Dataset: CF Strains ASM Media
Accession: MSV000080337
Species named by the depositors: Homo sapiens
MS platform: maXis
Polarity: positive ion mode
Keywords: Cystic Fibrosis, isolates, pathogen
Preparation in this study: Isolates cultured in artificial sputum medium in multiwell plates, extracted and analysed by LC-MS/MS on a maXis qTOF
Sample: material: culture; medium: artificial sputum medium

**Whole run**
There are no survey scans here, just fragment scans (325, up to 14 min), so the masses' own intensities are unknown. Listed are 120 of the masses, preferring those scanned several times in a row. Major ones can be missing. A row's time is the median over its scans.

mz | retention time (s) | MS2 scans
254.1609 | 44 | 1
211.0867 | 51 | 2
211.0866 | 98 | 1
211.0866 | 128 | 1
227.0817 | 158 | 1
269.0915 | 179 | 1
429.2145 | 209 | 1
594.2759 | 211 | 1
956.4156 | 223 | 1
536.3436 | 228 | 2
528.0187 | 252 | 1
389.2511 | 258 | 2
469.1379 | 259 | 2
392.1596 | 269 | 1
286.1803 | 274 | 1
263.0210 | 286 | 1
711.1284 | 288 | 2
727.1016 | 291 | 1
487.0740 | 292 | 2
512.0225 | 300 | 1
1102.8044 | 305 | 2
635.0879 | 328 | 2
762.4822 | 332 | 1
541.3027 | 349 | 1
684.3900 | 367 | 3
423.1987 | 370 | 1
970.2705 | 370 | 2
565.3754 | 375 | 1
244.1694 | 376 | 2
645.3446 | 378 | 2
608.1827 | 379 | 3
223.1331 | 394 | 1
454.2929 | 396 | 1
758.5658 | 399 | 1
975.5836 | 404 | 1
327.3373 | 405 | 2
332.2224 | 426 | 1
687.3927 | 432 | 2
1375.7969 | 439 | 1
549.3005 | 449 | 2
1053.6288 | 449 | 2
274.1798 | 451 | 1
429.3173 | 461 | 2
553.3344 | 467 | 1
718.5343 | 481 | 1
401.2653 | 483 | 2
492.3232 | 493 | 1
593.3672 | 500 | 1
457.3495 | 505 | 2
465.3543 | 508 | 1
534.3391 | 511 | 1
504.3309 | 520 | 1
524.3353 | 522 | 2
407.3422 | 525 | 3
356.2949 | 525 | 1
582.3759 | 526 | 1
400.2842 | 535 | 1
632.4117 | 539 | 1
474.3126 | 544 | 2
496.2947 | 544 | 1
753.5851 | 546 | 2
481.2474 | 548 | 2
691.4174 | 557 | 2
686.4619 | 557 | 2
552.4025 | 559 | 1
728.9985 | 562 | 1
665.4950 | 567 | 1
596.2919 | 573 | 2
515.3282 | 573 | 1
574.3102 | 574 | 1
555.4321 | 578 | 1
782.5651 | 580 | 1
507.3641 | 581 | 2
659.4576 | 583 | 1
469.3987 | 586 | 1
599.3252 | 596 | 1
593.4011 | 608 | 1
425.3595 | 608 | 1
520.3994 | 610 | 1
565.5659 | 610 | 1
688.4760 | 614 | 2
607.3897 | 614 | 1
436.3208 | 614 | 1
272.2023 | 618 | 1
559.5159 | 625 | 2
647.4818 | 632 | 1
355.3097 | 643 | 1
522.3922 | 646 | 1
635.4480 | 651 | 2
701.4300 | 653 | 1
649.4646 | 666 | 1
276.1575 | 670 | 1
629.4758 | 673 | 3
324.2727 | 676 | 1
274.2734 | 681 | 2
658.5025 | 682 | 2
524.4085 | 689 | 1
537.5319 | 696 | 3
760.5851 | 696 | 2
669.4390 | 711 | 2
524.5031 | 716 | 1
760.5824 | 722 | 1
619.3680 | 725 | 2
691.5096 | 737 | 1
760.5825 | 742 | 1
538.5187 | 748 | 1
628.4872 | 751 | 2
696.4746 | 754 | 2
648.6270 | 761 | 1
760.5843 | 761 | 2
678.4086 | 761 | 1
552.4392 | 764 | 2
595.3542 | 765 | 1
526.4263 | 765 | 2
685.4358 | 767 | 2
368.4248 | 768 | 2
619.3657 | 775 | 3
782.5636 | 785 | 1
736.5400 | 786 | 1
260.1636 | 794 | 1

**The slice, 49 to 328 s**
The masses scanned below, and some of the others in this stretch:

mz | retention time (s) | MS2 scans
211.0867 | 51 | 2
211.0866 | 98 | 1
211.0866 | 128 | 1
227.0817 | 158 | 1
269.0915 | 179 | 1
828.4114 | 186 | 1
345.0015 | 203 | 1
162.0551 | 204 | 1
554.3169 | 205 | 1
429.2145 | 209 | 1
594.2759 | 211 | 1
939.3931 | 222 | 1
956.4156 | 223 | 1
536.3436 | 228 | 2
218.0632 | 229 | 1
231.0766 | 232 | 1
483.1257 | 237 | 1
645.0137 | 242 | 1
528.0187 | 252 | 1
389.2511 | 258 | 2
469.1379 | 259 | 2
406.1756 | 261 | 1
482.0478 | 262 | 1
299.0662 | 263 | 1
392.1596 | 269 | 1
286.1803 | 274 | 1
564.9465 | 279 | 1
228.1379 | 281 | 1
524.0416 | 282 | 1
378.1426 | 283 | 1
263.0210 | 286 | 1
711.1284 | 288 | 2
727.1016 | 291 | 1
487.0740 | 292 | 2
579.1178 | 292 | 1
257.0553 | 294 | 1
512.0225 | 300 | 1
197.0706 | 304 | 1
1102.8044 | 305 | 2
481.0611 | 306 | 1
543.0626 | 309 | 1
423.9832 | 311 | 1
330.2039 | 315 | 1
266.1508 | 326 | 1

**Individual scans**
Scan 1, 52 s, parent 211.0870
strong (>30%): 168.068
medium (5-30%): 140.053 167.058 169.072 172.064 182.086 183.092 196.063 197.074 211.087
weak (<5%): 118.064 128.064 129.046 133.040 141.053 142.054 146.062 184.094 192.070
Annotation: [M+H]+, C13H10N2O, Cn1c2cccc(=O)c-2nc2ccccc21, Pyocyanin [level 2] Stereochemistry is not determined.
Assigned peaks: 183.092: C12H11N2+ (loss of CO); 211.087: C13H11N2O+ (precursor)

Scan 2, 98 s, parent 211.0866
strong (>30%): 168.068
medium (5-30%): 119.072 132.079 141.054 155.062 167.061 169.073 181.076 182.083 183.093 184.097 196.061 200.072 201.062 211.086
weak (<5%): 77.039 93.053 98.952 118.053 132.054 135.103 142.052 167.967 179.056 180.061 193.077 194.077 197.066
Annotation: Likely formula C13H10N2O ([M+H]+, ion C13H11N2O+). Confidence 0.95.
Assigned peaks: 167.061: C11H7N2+ (loss of C2H4O); 181.076: C12H9N2+ (loss of CH2O); 183.093: C12H11N2+ (loss of CO); 193.077: C13H9N2+ (loss of H2O); 211.086: C13H11N2O+ (precursor)
Possible structures (probability): Pyocyanin, C[n+]1c2ccccc2nc2c([O-])cccc21 as [M+H]+ 0.20; 1-Methoxyphenazine, COc1cccc2nc3ccccc3nc12 as [M+H]+ 0.09; C[n+]1c2ccccc2nc2cc(O)ccc21 as [M]+ 0.07; something else 0.64

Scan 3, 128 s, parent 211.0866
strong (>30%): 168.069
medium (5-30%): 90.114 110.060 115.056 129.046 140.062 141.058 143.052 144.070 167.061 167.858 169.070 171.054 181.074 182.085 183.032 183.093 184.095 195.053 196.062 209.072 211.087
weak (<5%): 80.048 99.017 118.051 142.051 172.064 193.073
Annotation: Formula C13H10N2O, ion [M+H]+. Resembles Pyocyanin (Cn1c2cccc(=O)c-2nc2ccccc21) but not peak for peak; possibly an isomer.
Assigned peaks: 167.061: C11H7N2+ (loss of C2H4O); 183.093: C12H11N2+ (loss of CO); 211.087: C13H11N2O+ (precursor)

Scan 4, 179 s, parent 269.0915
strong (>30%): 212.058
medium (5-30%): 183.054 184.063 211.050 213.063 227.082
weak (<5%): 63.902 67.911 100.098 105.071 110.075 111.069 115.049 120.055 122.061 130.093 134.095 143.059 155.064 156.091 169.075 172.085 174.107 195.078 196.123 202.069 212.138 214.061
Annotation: Likely formula C15H12N2O3 ([M+H]+, ion C15H13N2O3+). This scan alone may not settle the call. Confidence 0.76.
Assigned peaks: 105.071: C8H9+; 183.054: C11H7N2O+ (loss of C4H6O2); 211.050: C12H7N2O2+ (loss of C3H6O); 227.082: C13H11N2O2+ (loss of C2H2O)

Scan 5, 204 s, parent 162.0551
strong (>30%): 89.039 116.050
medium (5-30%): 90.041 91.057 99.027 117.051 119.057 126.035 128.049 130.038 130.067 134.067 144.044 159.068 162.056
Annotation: The ion is C9H8NO2+. Another ion of the same compound would help confirm this. Confidence 0.94.
Assigned peaks: 89.039: C7H5+ (loss of C2H3NO2); 116.050: C8H6N+ (loss of CH2O2); 144.044: C9H6NO+ (loss of H2O); 162.056: C9H8NO2+ (precursor)

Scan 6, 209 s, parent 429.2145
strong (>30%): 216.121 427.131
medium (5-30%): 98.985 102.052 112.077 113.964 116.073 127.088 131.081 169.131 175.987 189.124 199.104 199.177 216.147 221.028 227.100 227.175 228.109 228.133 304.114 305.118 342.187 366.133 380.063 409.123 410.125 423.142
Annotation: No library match. Formula: undetermined. Small ions: 131.081 C5H11N2O2+, 127.088 C6H11N2O+, 112.077 C6H10NO+.

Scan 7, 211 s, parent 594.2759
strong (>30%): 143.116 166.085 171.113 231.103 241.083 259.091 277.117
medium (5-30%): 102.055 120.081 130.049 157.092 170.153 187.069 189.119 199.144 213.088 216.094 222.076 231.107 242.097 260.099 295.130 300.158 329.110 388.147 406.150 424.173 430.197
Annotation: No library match. Formula: undetermined. Small ions: 120.081 C8H10N+, 102.055 C4H8NO2+.

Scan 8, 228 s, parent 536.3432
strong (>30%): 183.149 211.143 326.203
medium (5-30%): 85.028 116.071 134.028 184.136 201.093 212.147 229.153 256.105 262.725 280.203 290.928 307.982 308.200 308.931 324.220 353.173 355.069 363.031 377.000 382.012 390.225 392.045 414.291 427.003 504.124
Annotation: Best ion formula, uncertain: C27H46N5O6+. Confidence 0.58.
Assigned peaks: 85.028: C4H5O2+; 116.071: C5H10NO2+; 183.149: C10H19N2O+; 256.105: C9H14N5O4+; 280.203: C15H26N3O2+; 326.203: C11H28N5O6+; 353.173: C17H25N2O6+; 390.225: C22H32NO5+
Possible structures for C27H45N5O6 [M+H]+ (probability): CCC(C)C(NC(=O)C1CCCN1C(=O)C(CC(C)C)NC(=O)C1CCCN1)C(=O)N1CCCC1C(=O)O 0.29; something else 0.71

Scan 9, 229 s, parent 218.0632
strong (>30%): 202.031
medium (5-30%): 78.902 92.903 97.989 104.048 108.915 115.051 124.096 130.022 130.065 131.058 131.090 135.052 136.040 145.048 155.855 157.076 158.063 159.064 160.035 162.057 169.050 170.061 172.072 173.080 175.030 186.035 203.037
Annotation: Best ion formula, uncertain: C12H12NOS+. This scan alone may not settle the call. Much of the strong signal is not assigned to this ion.

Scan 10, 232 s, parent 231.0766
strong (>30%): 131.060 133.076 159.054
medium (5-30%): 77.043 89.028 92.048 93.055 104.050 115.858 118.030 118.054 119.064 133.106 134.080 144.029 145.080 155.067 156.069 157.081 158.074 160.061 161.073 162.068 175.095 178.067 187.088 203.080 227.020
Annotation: Best ion formula, uncertain: C12H11N2O3+. This scan alone may not settle the call.

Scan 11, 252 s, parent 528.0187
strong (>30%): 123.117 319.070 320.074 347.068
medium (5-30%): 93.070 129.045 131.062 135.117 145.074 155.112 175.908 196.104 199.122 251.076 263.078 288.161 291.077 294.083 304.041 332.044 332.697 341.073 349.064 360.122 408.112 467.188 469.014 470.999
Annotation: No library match. Formula: undetermined. Small ions: 135.117 C10H15+, 123.117 C9H15+, 93.070 C7H9+.

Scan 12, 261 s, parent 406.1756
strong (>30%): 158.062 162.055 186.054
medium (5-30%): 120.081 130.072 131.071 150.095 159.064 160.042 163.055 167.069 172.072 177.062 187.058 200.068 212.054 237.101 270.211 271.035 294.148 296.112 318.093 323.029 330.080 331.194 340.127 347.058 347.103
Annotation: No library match. Formula: undetermined. Precursor loses C3H9N to 347.103. Small ions: 120.081 C8H10N+.

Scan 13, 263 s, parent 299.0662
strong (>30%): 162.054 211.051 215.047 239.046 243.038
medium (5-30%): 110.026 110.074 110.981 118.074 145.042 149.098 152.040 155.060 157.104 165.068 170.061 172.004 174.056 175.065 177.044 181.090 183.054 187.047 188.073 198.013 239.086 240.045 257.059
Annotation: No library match. Formula: undetermined. Precursor loses C2H4O2 to 239.046.

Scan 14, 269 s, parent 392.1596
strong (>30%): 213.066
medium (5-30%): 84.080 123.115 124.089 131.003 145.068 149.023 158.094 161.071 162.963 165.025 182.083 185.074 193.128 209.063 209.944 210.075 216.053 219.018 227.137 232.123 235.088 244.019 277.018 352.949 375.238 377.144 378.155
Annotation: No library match. Formula: undetermined. Small ions: 84.080 C5H10N+.

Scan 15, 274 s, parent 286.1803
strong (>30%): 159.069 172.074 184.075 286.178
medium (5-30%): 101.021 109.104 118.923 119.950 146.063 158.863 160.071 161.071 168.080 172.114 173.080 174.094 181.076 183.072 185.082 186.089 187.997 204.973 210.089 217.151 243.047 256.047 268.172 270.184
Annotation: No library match. Formula: undetermined.

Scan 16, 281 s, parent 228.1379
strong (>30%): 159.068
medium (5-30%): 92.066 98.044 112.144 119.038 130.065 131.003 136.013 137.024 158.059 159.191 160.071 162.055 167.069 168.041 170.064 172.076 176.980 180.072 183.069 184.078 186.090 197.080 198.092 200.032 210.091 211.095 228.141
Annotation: Likely formula C15H17NO ([M+H]+, ion C15H18NO+). Confidence 0.81. Class: Quinolines and derivatives.
Assigned peaks: 130.065: C9H8N+ (loss of C6H10O); 158.059: C10H8NO+ (loss of C5H10); 172.076: C11H10NO+ (loss of C4H8); 186.090: C12H12NO+ (loss of C3H6); 198.092: C13H12NO+ (loss of C2H6)
Possible structures for C15H17NO [M+H]+ (probability): 2-[(E)-3-methylpent-2-enyl]-1H-quinolin-4-one, CCC(C)=CCc1cc(=O)c2ccccc2[nH]1 0.38; 6,7,8,9,10,11-hexahydro-5H-cycloocta[b]quinolin-12-one, O=c1c2c([nH]c3ccccc13)CCCCCC2 0.03; something else 0.59

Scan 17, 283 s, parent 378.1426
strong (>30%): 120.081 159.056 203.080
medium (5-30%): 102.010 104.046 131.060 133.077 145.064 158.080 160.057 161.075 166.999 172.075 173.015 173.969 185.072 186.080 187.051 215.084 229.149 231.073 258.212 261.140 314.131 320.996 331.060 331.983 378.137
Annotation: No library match. Candidate ion formulas, none certain: C19H19F3N3O2+, score 0.37. Small ions: 120.081 C8H10N+.

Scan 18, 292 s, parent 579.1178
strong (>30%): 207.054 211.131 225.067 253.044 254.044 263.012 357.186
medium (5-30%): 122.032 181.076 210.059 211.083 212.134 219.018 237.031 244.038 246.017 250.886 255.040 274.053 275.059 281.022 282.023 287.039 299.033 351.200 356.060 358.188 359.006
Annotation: Best ion formula, uncertain: C27H23N4O9S+. This scan alone may not settle the call. Confidence 0.73.
Assigned peaks: 211.083: C8H11N4O3+; 274.053: C14H12NO3S+; 356.060: C18H14NO5S+

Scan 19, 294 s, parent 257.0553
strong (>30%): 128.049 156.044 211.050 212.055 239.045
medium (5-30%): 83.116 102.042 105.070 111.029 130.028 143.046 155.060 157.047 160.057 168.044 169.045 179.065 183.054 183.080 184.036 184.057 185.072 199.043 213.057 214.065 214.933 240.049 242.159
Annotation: Likely formula C13H8N2O4 ([M+H]+, ion C13H9N2O4+). Confidence 0.83.
Assigned peaks: 128.049: C9H6N+; 155.060: C10H7N2+; 156.044: C10H6NO+; 168.044: C11H6NO+ (loss of C2H3NO3); 183.054: C11H7N2O+ (loss of C2H2O3); 185.072: C11H9N2O+ (loss of C2O3); 211.050: C12H7N2O2+ (loss of CH2O2); 239.045: C13H7N2O3+ (loss of H2O)
Possible structures for C13H8N2O4 [M+H]+ (probability): Phenacein, O=C(O)c1cc(O)cc2nc3c(O)cccc3nc12 0.14; 2-Amino-3-oxophenoxazine-1-carboxylic acid, Nc1c(C(=O)O)c2nc3ccccc3oc-2cc1=O 0.08; something else 0.78

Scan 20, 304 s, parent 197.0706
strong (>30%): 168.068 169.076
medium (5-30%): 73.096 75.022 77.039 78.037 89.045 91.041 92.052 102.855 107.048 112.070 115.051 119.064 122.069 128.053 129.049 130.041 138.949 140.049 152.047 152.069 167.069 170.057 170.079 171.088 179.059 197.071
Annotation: Likely formula C12H8N2O ([M+H]+, ion C12H9N2O+).

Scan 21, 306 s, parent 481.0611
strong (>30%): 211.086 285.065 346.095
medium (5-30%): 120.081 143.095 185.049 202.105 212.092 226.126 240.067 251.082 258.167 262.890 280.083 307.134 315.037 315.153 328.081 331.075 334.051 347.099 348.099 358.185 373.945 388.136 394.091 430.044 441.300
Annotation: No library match. Candidate ion formulas, none certain: C15H22N4O8PS2+, score 0.11. Small ions: 120.081 C8H10N+.

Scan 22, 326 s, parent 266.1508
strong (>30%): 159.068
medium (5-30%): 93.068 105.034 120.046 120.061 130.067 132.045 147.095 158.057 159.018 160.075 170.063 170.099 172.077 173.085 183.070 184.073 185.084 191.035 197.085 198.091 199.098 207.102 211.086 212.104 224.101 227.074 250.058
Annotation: The ion is C16H21NNaO+. Another ion of the same compound would help confirm this.

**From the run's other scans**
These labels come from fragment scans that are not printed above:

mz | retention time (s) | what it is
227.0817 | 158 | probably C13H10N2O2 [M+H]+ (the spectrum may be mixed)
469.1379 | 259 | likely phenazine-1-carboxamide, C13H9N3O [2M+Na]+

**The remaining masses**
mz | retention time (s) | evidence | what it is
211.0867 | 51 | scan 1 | putatively Pyocyanin, C13H10N2O [M+H]+
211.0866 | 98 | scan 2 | probably C13H10N2O [M+H]+
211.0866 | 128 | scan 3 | tentatively Pyocyanin or an isomer, C13H10N2O [M+H]+
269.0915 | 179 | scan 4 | probably C15H12N2O3 [M+H]+
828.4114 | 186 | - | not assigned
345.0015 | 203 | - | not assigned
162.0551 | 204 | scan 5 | probably C9H8NO2+
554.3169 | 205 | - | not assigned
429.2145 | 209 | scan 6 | not assigned
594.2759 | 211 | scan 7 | not assigned
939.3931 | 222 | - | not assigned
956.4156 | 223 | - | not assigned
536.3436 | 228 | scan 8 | tentatively C27H46N5O6+
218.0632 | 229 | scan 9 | tentatively C12H12NOS+ (the spectrum may be mixed)
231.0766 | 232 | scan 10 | tentatively C12H11N2O3+
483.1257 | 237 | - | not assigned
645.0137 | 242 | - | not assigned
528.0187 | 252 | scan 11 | not assigned
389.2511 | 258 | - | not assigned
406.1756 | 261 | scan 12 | not assigned
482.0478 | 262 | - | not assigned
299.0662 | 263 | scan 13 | not assigned
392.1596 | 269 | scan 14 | not assigned
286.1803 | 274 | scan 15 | not assigned
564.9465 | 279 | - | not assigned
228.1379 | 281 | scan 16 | probably C15H17NO [M+H]+
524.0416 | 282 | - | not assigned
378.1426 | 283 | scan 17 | not assigned
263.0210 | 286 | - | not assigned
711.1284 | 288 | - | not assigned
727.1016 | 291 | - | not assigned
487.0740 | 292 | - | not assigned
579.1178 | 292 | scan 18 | tentatively C27H23N4O9S+
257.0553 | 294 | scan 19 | probably C13H8N2O4 [M+H]+
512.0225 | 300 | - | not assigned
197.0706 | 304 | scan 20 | probably C12H8N2O [M+H]+
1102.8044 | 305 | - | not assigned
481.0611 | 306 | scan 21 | not assigned
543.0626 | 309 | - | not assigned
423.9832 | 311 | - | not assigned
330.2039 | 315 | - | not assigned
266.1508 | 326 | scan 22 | probably C16H21NNaO+